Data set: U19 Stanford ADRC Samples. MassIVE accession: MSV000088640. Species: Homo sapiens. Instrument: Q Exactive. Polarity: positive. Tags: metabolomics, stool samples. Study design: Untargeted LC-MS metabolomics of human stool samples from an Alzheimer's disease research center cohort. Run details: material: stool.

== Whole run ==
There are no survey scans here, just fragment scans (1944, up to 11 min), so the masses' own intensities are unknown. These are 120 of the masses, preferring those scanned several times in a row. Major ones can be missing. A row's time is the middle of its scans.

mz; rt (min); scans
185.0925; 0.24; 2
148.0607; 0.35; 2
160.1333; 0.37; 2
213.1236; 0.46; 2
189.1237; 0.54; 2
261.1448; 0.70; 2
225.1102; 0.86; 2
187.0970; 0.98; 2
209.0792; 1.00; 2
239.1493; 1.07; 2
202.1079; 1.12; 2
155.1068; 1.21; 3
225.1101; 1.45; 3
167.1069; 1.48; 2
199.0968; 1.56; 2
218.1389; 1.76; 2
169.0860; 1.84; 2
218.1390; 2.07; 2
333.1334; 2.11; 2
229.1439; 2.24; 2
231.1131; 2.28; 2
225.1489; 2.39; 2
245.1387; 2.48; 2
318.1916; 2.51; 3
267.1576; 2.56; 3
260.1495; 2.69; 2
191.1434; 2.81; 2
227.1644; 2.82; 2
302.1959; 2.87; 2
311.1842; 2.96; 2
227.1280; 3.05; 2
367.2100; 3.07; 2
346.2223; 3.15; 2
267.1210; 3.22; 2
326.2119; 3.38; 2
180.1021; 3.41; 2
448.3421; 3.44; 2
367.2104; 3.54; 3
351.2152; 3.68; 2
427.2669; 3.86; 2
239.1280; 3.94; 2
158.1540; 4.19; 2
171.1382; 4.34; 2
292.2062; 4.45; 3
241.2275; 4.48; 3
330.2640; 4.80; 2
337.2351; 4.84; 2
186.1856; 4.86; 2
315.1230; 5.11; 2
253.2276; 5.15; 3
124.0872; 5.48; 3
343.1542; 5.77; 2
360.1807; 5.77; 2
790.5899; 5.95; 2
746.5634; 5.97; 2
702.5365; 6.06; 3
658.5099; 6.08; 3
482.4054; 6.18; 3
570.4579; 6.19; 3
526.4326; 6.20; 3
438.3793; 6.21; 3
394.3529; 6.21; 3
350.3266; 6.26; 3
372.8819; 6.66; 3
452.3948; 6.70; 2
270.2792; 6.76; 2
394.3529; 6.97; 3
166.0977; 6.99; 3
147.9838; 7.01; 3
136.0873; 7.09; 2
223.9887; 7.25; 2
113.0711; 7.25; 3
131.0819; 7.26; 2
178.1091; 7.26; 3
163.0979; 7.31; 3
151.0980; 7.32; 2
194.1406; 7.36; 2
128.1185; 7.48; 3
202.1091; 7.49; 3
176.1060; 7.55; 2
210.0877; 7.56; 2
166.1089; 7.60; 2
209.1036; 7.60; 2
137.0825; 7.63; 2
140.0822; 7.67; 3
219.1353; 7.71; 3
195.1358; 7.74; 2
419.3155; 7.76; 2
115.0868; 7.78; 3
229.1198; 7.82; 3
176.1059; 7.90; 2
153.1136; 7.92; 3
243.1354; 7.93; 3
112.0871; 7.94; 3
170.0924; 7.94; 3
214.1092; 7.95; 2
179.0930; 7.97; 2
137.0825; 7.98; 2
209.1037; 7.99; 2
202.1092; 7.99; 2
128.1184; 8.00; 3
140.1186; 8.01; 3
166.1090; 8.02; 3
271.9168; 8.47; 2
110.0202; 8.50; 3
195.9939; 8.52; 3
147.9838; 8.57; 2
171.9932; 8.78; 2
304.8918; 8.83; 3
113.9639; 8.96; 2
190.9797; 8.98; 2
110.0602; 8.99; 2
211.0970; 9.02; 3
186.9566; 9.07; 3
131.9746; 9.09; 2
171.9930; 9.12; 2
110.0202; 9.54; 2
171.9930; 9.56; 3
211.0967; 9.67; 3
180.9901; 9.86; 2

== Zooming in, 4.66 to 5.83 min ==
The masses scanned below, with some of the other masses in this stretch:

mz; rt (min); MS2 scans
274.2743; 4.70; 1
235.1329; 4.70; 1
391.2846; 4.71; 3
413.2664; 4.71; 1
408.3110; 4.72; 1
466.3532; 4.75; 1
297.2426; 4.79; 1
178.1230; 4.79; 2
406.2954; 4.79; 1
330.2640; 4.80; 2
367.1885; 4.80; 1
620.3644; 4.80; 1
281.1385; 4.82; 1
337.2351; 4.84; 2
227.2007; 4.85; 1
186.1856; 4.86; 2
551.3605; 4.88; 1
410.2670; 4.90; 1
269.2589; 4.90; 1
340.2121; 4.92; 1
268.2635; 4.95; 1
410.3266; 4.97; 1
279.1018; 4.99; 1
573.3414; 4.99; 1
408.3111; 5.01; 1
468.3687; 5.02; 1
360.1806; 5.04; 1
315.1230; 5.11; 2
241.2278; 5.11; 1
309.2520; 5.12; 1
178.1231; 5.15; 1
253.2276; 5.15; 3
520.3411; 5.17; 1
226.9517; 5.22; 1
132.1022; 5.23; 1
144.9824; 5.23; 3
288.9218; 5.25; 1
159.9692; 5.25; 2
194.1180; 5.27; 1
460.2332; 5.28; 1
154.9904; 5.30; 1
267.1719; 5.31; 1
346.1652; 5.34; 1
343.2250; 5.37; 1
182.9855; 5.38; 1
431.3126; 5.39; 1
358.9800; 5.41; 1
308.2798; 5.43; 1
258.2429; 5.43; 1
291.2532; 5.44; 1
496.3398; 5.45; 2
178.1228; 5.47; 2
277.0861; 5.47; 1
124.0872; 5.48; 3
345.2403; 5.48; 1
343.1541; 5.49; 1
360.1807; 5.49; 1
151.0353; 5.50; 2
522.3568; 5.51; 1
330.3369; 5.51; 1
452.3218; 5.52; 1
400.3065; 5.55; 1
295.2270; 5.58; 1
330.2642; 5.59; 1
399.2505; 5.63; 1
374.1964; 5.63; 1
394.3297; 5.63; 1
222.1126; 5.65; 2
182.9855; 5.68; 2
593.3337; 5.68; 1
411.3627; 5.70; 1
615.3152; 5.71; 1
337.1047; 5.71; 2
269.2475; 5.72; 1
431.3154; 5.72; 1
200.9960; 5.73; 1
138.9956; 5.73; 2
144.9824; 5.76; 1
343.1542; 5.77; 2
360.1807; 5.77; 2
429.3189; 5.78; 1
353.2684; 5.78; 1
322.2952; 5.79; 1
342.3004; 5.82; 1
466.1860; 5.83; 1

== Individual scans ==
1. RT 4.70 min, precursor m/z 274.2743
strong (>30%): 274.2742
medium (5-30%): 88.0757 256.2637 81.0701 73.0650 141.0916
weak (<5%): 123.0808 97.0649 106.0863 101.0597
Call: Ion formula C16H36NO2+; adduct and structure open. Estimated probability 1.00.
Peak assignments: 73.0650: C4H9O+; 81.0701: C6H9+; 97.0649: C6H9O+; 101.0597: C5H9O2+; 256.2637: C16H34NO+; 274.2742: C16H36NO2+ (precursor)

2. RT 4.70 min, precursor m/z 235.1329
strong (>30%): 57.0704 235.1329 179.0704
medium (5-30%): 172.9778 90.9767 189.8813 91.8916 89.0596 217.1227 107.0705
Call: C14H19O3+; most likely C14H18O3 as [M+H]+. No structure assigned. Estimated probability 0.91.
Chance of each structure for C14H18O3 [M+H]+: 0.09 7-tert-butyl-5,8-dihydroxy-3,4-dihydro-2H-naphthalen-1-one, CC(C)(C)c1cc(O)c2c(c1O)C(=O)CCC2; 0.04 1-(3-acetyl-5-tert-butyl-2-hydroxyphenyl)ethanone, CC(=O)c1cc(C(C)(C)C)cc(C(C)=O)c1O; 0.04 CC(C)(C)c1cc(C(=O)O)c(O)c2c1CCC2; 0.83 other
Peak assignments: 57.0704: C4H9+; 107.0705: C4H11O3+; 179.0704: C10H11O3+; 217.1227: C14H17O2+; 235.1329: C14H19O3+ (precursor)

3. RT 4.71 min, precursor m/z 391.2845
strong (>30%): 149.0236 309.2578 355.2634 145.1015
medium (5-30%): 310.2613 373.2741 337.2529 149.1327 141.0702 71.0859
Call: Ion formula C24H39O4+; adduct and structure open. Estimated probability 1.00.
Peak assignments: 71.0859: C5H11+; 141.0702: C11H9+; 145.1015: C11H13+; 149.0236: C8H5O3+; 149.1327: C11H17+; 309.2578: C23H33+; 337.2529: C24H33O+; 355.2634: C24H35O2+; 373.2741: C24H37O3+

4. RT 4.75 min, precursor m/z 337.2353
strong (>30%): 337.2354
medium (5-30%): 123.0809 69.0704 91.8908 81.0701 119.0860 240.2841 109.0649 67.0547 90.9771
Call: Ion formula C18H34NaO4+; adduct and structure open. Another ion of the same compound would help confirm this. Estimated probability 0.95.
Peak assignments: 67.0547: C5H7+; 69.0704: C5H9+; 81.0701: C6H9+; 109.0649: C7H9O+; 119.0860: C9H11+; 123.0809: C8H11O+; 337.2354: C18H34NaO4+ (precursor)

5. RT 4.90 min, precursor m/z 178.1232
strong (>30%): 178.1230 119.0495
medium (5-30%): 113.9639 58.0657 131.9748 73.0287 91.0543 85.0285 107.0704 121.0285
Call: Ion formula C11H16NO+; adduct and structure open. Estimated probability 1.00.
Chance of each structure for C11H16NO [M]+: 0.26 trimethyl(phenacyl)azanium, C[N+](C)(C)CC(=O)c1ccccc1; 0.20 (2-formylphenyl)methyl-trimethylazanium, C[N+](C)(C)Cc1ccccc1C=O; 0.13 (3-formylphenyl)methyl-trimethylazanium, C[N+](C)(C)Cc1cccc(C=O)c1; 0.12 [(E)-2-(4-hydroxyphenyl)ethenyl]-trimethylazanium, C[N+](C)(C)C=Cc1ccc(O)cc1; 0.05 (4-formylphenyl)methyl-trimethylazanium, C[N+](C)(C)Cc1ccc(C=O)cc1; 0.24 other
Peak assignments: 58.0657: C3H8N+; 91.0543: C7H7+; 119.0495: C8H7O+; 178.1230: C11H16NO+ (precursor)

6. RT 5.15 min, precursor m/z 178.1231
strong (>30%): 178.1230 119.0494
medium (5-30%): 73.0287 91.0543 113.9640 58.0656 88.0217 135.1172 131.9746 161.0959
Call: Ion formula C11H16NO+; adduct and structure open. Estimated probability 1.00.
Chance of each structure for C11H16NO [M]+: 0.26 trimethyl(phenacyl)azanium, C[N+](C)(C)CC(=O)c1ccccc1; 0.20 (2-formylphenyl)methyl-trimethylazanium, C[N+](C)(C)Cc1ccccc1C=O; 0.13 (3-formylphenyl)methyl-trimethylazanium, C[N+](C)(C)Cc1cccc(C=O)c1; 0.12 [(E)-2-(4-hydroxyphenyl)ethenyl]-trimethylazanium, C[N+](C)(C)C=Cc1ccc(O)cc1; 0.05 (4-formylphenyl)methyl-trimethylazanium, C[N+](C)(C)Cc1ccc(C=O)cc1; 0.24 other
Peak assignments: 58.0656: C3H8N+; 91.0543: C7H7+; 119.0494: C8H7O+; 135.1172: C10H15+; 161.0959: C11H13O+; 178.1230: C11H16NO+ (precursor)

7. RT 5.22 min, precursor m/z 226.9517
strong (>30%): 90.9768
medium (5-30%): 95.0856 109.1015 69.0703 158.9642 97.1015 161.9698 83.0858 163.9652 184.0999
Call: Reads as salt cluster ion. Estimated probability 0.94.

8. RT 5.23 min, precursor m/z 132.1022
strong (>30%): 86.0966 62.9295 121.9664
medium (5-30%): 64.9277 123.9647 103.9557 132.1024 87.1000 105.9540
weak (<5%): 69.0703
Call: C6H14NO2+; most likely C6H13NO2 as [M+H]+. No structure assigned. Some main peaks are unassigned, so the spectrum may be mixed.

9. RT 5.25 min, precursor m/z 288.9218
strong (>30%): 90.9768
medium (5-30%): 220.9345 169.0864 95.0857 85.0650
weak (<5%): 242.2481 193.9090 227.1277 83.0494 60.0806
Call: Reads as inorganic or metal-containing ion. A better scan would help confirm this. Estimated probability 0.78.

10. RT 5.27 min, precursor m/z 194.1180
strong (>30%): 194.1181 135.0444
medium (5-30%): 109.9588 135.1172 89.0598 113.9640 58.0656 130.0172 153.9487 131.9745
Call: Tentative composition C11H16NO2+. Estimated probability 0.52.
Chance of each structure: 0.25 (4-carboxyphenyl)methyl-trimethylazanium, C[N+](C)(C)Cc1ccc(C(=O)O)cc1 as [M]+; 0.08 1,3-Benzodioxolylbutanamine, CCC(N)Cc1ccc2c(c1)OCO2 as [M+H]+; 0.67 other
Peak assignments: 58.0656: C3H8N+; 135.0444: C8H7O2+; 135.1172: C10H15+; 194.1181: C11H16NO2+ (precursor)

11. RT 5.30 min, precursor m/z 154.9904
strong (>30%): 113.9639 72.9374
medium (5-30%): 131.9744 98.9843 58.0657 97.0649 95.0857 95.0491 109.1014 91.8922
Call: Reads as inorganic or metal-containing ion. Estimated probability 0.80.

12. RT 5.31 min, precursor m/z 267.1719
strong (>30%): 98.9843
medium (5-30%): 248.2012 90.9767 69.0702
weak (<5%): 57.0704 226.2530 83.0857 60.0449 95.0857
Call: [M+H]+ of C12H27O4P; best candidate, uncertain: Tributyl phosphate, CCCCOP(=O)(OCCCC)OCCCC. Estimated probability 0.59. Likely class: Organic phosphoric acids and derivatives.
Chance of each structure for C12H27O4P [M+H]+: 0.59 Tributyl phosphate, CCCCOP(=O)(OCCCC)OCCCC; 0.06 Triisobutyl phosphate, CC(C)COP(=O)(OCC(C)C)OCC(C)C; 0.35 other
Peak assignments: 57.0704: C4H9+; 69.0702: C5H9+; 98.9843: H4O4P+

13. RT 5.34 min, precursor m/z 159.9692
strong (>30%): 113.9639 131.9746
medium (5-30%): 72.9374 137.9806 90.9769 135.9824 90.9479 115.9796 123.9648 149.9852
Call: Reads as inorganic or metal-containing ion. Estimated probability 0.80.

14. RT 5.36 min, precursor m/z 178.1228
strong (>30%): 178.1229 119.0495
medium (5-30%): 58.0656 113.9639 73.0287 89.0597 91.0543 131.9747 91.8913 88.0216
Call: Ion formula C11H16NO+; adduct and structure open.

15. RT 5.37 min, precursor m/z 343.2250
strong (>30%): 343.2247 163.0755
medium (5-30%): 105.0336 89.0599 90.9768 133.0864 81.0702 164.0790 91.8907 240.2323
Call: [M+Na]+ of C20H32O3; best candidate, uncertain: Grindelic acid, CC1=CCC2C(C)(C)CCCC2(C)C12CCC(C)(CC(=O)O)O2. A better scan would help confirm this. Estimated probability 0.61.
Chance of each structure for C20H32O3 [M+Na]+: 0.61 Grindelic acid, CC1=CCC2C(C)(C)CCCC2(C)C12CCC(C)(CC(=O)O)O2; 0.39 other
Peak assignments: 81.0702: C6H9+; 105.0336: C7H5O+; 163.0755: C10H11O2+; 343.2247: C20H32NaO3+ (precursor)

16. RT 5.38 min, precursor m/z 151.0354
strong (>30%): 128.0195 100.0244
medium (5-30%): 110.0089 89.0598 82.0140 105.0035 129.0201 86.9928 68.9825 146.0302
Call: Reads as magnesium adduct ion (MgC5H7N2O2+). Estimated probability 0.79.

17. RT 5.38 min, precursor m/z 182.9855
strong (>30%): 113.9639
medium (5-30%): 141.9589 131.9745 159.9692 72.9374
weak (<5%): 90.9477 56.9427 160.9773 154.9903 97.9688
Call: Reads as inorganic or metal-containing ion. Estimated probability 0.80.

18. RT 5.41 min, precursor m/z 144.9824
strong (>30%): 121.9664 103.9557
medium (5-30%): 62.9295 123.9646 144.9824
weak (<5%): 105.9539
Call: Reads as inorganic or metal-containing ion. Estimated probability 0.80.

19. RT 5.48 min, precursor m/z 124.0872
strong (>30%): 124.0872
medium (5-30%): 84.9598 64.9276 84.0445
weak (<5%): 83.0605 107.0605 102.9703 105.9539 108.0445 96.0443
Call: Tentative composition C6H10N3+. This spectrum alone may not be enough to confirm it.

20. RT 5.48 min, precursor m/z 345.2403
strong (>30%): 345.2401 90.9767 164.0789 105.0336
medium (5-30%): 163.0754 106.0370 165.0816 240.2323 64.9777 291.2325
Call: Tentative composition C20H34NaO3+. Another ion of the same compound would help confirm this.

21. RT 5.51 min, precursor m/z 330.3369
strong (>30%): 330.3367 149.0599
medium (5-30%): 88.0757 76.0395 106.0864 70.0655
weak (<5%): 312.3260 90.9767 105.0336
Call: C20H44NO2+; most likely C20H40O2 as [M+NH4]+. No structure assigned.

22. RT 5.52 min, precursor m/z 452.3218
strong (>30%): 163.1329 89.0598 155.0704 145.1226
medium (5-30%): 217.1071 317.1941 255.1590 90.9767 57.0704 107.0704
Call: [M+NH4]+ of C22H42O8; best candidate, uncertain: Bis[2-(2-butoxyethoxy)ethyl] hexandioate, CCCCOCCOCCOC(=O)CCCCC(=O)OCCOCCOCCCC. Estimated probability 0.69.
Chance of each structure for C22H42O8 [M+NH4]+: 0.69 Bis[2-(2-butoxyethoxy)ethyl] hexandioate, CCCCOCCOCCOC(=O)CCCCC(=O)OCCOCCOCCCC; 0.03 bis[2-(2-butoxyethoxy)ethyl] 2-propylpropanedioate, CCCCOCCOCCOC(=O)C(CCC)C(=O)OCCOCCOCCCC; 0.28 other
Peak assignments: 57.0704: C4H9+; 89.0598: C4H9O2+; 107.0704: C4H11O3+; 145.1226: C8H17O2+; 155.0704: C8H11O3+; 163.1329: C8H19O3+; 217.1071: C10H17O5+

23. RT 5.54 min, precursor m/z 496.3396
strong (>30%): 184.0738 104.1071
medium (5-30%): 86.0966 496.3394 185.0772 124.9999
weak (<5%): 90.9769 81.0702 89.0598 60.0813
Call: Fragments are those of a lysophosphatidylcholine. Mass fits LPC 16:0, C24H50NO7P, as [M+H]+.
Peak assignments: 86.0966: C5H12N+; 104.1071: C5H14NO+; 124.9999: C2H6O4P+; 184.0738: C5H15NO4P+; 496.3394: C24H51NO7P+ (precursor)

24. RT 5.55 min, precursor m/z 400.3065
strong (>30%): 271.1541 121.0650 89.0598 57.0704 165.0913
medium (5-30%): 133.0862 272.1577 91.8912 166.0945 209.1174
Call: [M+NH4]+ of C22H38O5, probably Triton X-45(n=4), CC(C)(C)CC(C)(C)c1ccc(OCCOCCOCCOCCO)cc1. Estimated probability 0.78. Likely class: Benzene and substituted derivatives.
Chance of each structure for C22H38O5 [M+NH4]+: 0.78 Triton X-45(n=4), CC(C)(C)CC(C)(C)c1ccc(OCCOCCOCCOCCO)cc1; 0.22 other
Peak assignments: 57.0704: C4H9+ (*C(C)(C)C); 121.0650: C8H9O+; 165.0913: C10H13O2+; 209.1174: C12H17O3+; 271.1541: C14H23O5+ (*c1ccc(OCCOCCOCCOCCO)cc1)

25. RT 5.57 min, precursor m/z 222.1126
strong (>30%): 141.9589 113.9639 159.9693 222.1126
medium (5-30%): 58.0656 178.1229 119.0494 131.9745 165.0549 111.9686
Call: Tentative composition C12H16NO3+. Some main peaks are unassigned, so the spectrum may be mixed.

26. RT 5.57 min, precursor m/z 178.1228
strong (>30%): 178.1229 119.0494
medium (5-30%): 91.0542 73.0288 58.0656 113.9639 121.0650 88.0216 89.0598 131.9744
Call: Ion formula C11H16NO+; adduct and structure open. Estimated probability 1.00.
Chance of each structure for C11H16NO [M]+: 0.21 trimethyl(phenacyl)azanium, C[N+](C)(C)CC(=O)c1ccccc1; 0.14 (2-formylphenyl)methyl-trimethylazanium, C[N+](C)(C)Cc1ccccc1C=O; 0.10 (3-formylphenyl)methyl-trimethylazanium, C[N+](C)(C)Cc1cccc(C=O)c1; 0.03 (4-formylphenyl)methyl-trimethylazanium, C[N+](C)(C)Cc1ccc(C=O)cc1; 0.52 other
Peak assignments: 58.0656: C3H8N+; 91.0542: C7H7+; 119.0494: C8H7O+; 121.0650: C8H9O+; 178.1229: C11H16NO+ (precursor)

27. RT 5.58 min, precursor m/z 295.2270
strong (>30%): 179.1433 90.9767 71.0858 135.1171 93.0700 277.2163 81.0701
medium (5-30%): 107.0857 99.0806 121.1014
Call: C18H31O3+; most likely C18H30O3 as [M+H]+. No structure assigned. Estimated probability 0.81.
Peak assignments: 71.0858: C5H11+; 81.0701: C6H9+; 93.0700: C7H9+; 99.0806: C6H11O+; 107.0857: C8H11+; 121.1014: C9H13+; 135.1171: C10H15+; 179.1433: C12H19O+; 277.2163: C18H29O2+

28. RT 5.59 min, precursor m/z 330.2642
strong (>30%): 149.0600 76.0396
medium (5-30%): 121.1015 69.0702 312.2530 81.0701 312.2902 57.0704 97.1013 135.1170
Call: C18H36NO4+; most likely C18H35NO4 as [M+H]+. No structure assigned. Estimated probability 0.97.
Chance of each structure for C18H35NO4 [M+H]+: 0.28 3-hydroxyhexadecanoyl glycine, CCCCCCCCCCCCCC(O)CC(=O)NCC(=O)O; 0.72 other
Peak assignments: 57.0704: C4H9+; 69.0702: C5H9+; 76.0396: C2H6NO2+; 81.0701: C6H9+; 97.1013: C7H13+; 121.1015: C9H13+; 135.1170: C10H15+; 149.0600: C9H9O2+; 312.2530: C18H34NO3+

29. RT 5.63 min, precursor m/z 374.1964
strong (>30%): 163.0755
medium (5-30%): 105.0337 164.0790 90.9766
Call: C21H28NO5+; most likely C21H24O5 as [M+NH4]+. No structure assigned. Estimated probability 0.89. Likely class: Benzene and substituted derivatives.
Chance of each structure for C21H24O5 [M+NH4]+: 0.16 CC(COC(C)C(C)OC(=O)c1ccccc1)OC(=O)c1ccccc1 (in silico); 0.84 other
Peak assignments: 105.0337: C7H5O+; 163.0755: C10H11O2+

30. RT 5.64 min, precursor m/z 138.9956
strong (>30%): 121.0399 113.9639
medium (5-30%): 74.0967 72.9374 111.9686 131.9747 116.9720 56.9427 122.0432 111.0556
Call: Reads as inorganic or metal-containing ion. Estimated probability 0.80.

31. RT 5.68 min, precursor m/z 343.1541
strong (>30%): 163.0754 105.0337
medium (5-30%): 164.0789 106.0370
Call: [M+H]+ of C20H22O5; best candidate, uncertain: Di(propylene glycol) dibenzoate, CC(COCC(C)OC(=O)c1ccccc1)OC(=O)c1ccccc1. Estimated probability 0.61.
Chance of each structure for C20H22O5 [M+H]+: 0.61 Di(propylene glycol) dibenzoate, CC(COCC(C)OC(=O)c1ccccc1)OC(=O)c1ccccc1; 0.11 2-(2-benzoyloxypropoxy)propyl benzoate, CC(COC(=O)c1ccccc1)OCC(C)OC(=O)c1ccccc1; 0.10 3-(3-benzoyloxypropoxy)propyl benzoate, O=C(OCCCOCCCOC(=O)c1ccccc1)c1ccccc1; 0.09 2-(1-benzoyloxypropan-2-yloxy)propyl benzoate, CC(COC(=O)c1ccccc1)OC(C)COC(=O)c1ccccc1; 0.09 other
Peak assignments: 105.0337: C7H5O+; 163.0754: C10H11O2+

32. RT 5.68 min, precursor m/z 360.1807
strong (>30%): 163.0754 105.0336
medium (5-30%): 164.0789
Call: Elutes with scan 31, and the two masses fit one molecule, C20H22O5, as [M+H]+ there and [M+NH4]+ here. [M+NH4]+ of C20H22O5; best candidate, uncertain: Di(propylene glycol) dibenzoate, CC(COCC(C)OC(=O)c1ccccc1)OC(=O)c1ccccc1. Estimated probability 0.63. Likely class: Benzene and substituted derivatives.
Chance of each structure for C20H22O5 [M+NH4]+: 0.63 Di(propylene glycol) dibenzoate, CC(COCC(C)OC(=O)c1ccccc1)OC(=O)c1ccccc1; 0.14 2-(2-benzoyloxypropoxy)propyl benzoate, CC(COC(=O)c1ccccc1)OCC(C)OC(=O)c1ccccc1; 0.06 2-(1-benzoyloxypropan-2-yloxy)propyl benzoate, CC(COC(=O)c1ccccc1)OC(C)COC(=O)c1ccccc1; 0.04 3-(3-benzoyloxypropoxy)propyl benzoate, O=C(OCCCOCCCOC(=O)c1ccccc1)c1ccccc1; 0.13 other
Peak assignments: 105.0336: C7H5O+; 163.0754: C10H11O2+

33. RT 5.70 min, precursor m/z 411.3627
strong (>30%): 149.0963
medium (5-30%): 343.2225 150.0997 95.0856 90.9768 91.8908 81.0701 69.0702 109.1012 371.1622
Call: [M+H]+ of C29H46O; a weak lead is CC(C)=CCCC(C)CCCC(C)=CCCC1(C)CCc2cc(C)c(C)c(C)c2O1 or something close to it. Estimated probability 0.50. Likely class: Prenol lipids.
Chance of each structure for C29H46O [M+H]+: 0.27 CC(C)=CCCC(C)CCCC(C)=CCCC1(C)CCc2cc(C)c(C)c(C)c2O1; 0.13 CC(C)=CCCC(C)=CCCC(C)CCCC1(C)CCc2c(C)cc(C)c(C)c2O1 (in silico); 0.60 other
Peak assignments: 69.0702: C5H9+; 81.0701: C6H9+; 95.0856: C7H11+; 109.1012: C8H13+; 149.0963: C10H13O+

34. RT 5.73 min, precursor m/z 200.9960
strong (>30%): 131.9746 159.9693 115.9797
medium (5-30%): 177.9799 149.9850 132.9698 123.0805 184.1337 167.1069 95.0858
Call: Reads as inorganic or metal-containing ion. Estimated probability 0.80.

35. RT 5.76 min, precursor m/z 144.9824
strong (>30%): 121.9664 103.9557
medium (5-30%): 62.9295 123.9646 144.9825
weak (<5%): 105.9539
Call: Reads as inorganic or metal-containing ion. Estimated probability 0.80.

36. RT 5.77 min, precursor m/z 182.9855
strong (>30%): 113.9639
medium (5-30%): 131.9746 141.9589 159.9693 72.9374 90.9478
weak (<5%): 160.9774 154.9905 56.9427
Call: Reads as inorganic or metal-containing ion. Estimated probability 0.80.

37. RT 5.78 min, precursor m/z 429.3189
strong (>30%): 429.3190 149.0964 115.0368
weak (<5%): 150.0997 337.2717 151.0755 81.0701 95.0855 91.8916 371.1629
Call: C22H46NaO6+; most likely C22H46O6 as [M+Na]+. No structure assigned. Estimated probability 0.72.
Peak assignments: 81.0701: C6H9+; 95.0855: C7H11+; 115.0368: C3H8NaO3+; 149.0964: C10H13O+; 151.0755: C9H11O2+; 337.2717: C19H38NaO3+; 429.3190: C22H46NaO6+ (precursor)

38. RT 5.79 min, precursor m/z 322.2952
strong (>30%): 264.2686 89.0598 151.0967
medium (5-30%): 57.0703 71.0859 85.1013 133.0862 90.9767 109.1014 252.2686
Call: Tentative composition C17H40NO4+. Estimated probability 0.58.
Peak assignments: 57.0703: C4H9+; 71.0859: C5H11+; 85.1013: C6H13+; 109.1014: C8H13+; 151.0967: C6H15O4+

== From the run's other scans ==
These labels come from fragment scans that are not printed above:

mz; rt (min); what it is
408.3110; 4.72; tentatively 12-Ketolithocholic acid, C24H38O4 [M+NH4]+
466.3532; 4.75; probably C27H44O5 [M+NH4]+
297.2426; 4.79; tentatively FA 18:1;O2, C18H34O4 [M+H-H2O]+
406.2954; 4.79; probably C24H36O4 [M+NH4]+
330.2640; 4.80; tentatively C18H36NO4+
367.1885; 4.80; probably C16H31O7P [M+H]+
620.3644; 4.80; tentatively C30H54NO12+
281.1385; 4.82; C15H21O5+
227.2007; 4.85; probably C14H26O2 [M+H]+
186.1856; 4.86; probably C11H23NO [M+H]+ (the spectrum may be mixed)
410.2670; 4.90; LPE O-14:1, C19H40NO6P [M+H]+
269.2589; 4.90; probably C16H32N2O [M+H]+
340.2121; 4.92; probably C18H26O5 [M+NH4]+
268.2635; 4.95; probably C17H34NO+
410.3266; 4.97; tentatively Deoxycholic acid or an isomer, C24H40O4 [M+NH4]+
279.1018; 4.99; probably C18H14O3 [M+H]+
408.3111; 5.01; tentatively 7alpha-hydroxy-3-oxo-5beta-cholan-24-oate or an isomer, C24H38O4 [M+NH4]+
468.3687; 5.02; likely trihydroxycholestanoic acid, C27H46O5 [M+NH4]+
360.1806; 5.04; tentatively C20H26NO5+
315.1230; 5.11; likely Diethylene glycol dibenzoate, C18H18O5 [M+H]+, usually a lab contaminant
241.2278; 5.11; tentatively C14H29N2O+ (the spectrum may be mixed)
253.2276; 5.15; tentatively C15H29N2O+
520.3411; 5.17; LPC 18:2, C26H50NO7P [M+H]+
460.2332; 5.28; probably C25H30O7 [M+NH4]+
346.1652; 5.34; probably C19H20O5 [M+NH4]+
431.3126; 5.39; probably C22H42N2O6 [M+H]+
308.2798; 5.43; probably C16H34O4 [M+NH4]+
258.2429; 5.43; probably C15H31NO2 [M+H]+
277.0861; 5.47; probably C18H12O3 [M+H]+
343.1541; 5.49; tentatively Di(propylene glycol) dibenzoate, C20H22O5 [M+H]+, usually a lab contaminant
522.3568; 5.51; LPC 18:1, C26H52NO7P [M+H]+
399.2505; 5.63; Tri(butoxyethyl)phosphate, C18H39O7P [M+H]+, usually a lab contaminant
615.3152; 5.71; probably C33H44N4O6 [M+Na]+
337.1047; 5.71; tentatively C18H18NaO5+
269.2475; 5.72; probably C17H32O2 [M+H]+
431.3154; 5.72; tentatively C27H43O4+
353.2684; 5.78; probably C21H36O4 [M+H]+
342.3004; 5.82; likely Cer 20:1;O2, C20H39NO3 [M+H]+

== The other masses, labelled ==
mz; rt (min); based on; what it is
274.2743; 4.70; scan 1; C16H36NO2+
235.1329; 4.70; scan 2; probably C14H18O3 [M+H]+
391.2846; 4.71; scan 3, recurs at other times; C24H39O4+ (perhaps background, or a peak's tail)
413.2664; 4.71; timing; probably [M+Na]+ of the molecule that gives 408.3110 (tentatively 12-Ketolithocholic acid)
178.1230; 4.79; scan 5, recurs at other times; C11H16NO+ (perhaps background, or a peak's tail)
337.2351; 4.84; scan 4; probably C18H34NaO4+
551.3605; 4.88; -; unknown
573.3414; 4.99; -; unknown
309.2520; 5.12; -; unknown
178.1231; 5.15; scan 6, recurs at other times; C11H16NO+ (perhaps background, or a peak's tail)
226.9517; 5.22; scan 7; probably a salt cluster ion
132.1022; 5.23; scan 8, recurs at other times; probably C6H13NO2 [M+H]+ (the spectrum may be mixed) (perhaps background, or a peak's tail)
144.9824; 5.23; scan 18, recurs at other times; probably an inorganic or metal-containing ion (perhaps background, or a peak's tail)
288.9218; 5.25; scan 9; probably an inorganic or metal-containing ion
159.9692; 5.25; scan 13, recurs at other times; probably an inorganic or metal-containing ion (perhaps background, or a peak's tail)
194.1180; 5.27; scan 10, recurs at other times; tentatively C11H16NO2+ (perhaps background, or a peak's tail)
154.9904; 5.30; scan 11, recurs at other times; probably an inorganic or metal-containing ion (perhaps background, or a peak's tail)
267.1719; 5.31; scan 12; tentatively Tributyl phosphate, C12H27O4P [M+H]+, usually a lab contaminant
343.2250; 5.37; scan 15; tentatively Grindelic acid, C20H32O3 [M+Na]+
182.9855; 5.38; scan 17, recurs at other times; probably an inorganic or metal-containing ion (perhaps background, or a peak's tail)
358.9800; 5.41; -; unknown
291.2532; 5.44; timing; probably [M+H]+ of the molecule that gives 308.2798 (C16H34O4)
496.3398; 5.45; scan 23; LPC 16:0, C24H50NO7P [M+H]+
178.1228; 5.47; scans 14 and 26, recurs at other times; probably C11H16NO+ (perhaps background, or a peak's tail)
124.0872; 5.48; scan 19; tentatively C6H10N3+
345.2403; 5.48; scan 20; tentatively C20H34NaO3+
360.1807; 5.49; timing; probably [M+NH4]+ of the molecule that gives 343.1541 (tentatively Di(propylene glycol) dibenzoate), usually a lab contaminant
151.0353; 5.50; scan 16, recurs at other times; probably a magnesium adduct ion (perhaps background, or a peak's tail)
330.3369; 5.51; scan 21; probably C20H40O2 [M+NH4]+
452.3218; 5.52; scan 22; tentatively Bis[2-(2-butoxyethoxy)ethyl] hexandioate, C22H42O8 [M+NH4]+, usually a lab contaminant
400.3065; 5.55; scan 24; likely Triton X-45(n=4), C22H38O5 [M+NH4]+, usually a lab contaminant
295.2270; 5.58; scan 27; probably C18H30O3 [M+H]+
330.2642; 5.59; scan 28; probably C18H35NO4 [M+H]+
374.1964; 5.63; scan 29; probably C21H24O5 [M+NH4]+
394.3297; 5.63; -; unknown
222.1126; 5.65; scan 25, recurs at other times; tentatively C12H16NO3+ (the spectrum may be mixed) (perhaps background, or a peak's tail)
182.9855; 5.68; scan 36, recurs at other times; probably an inorganic or metal-containing ion (perhaps background, or a peak's tail)
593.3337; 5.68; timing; probably [M+H]+ of the molecule that gives 615.3152 (C33H44N4O6)
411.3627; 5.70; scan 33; tentatively CC(C)=CCCC(C)CCCC(C)=CCCC1(C)CCc2cc(C)c(C)c(C)c2O1 or an isomer, C29H46O [M+H]+
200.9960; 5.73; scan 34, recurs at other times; probably an inorganic or metal-containing ion (perhaps background, or a peak's tail)
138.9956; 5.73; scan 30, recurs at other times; probably an inorganic or metal-containing ion (perhaps background, or a peak's tail)
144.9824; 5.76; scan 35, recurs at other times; probably an inorganic or metal-containing ion (perhaps background, or a peak's tail)
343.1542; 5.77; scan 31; tentatively Di(propylene glycol) dibenzoate, C20H22O5 [M+H]+, usually a lab contaminant
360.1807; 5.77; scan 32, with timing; probably [M+NH4]+ of the molecule that gives 343.1542 (tentatively Di(propylene glycol) dibenzoate), usually a lab contaminant
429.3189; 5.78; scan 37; probably C22H46O6 [M+Na]+
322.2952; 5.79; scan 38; tentatively C17H40NO4+
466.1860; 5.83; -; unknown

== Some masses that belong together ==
- At 4.72 min, 2 masses probably come from one molecule, tentatively 12-Ketolithocholic acid (C24H38O4): 408.3110 [M+NH4]+ and 413.2664 [M+Na]+.
- At 5.43 min, 2 masses probably come from one molecule, C16H34O4: 308.2798 [M+NH4]+ and 291.2532 [M+H]+.
- At 5.49 min, 2 masses probably come from one molecule, tentatively Di(propylene glycol) dibenzoate (C20H22O5), usually a lab contaminant: 343.1541 [M+H]+ and 360.1807 [M+NH4]+.
- At 5.71 min, 2 masses probably come from one molecule, C33H44N4O6: 615.3152 [M+Na]+ and 593.3337 [M+H]+.
- At 5.77 min, 2 masses probably come from one molecule, tentatively Di(propylene glycol) dibenzoate (C20H22O5), usually a lab contaminant: 343.1542 [M+H]+ and 360.1807 [M+NH4]+.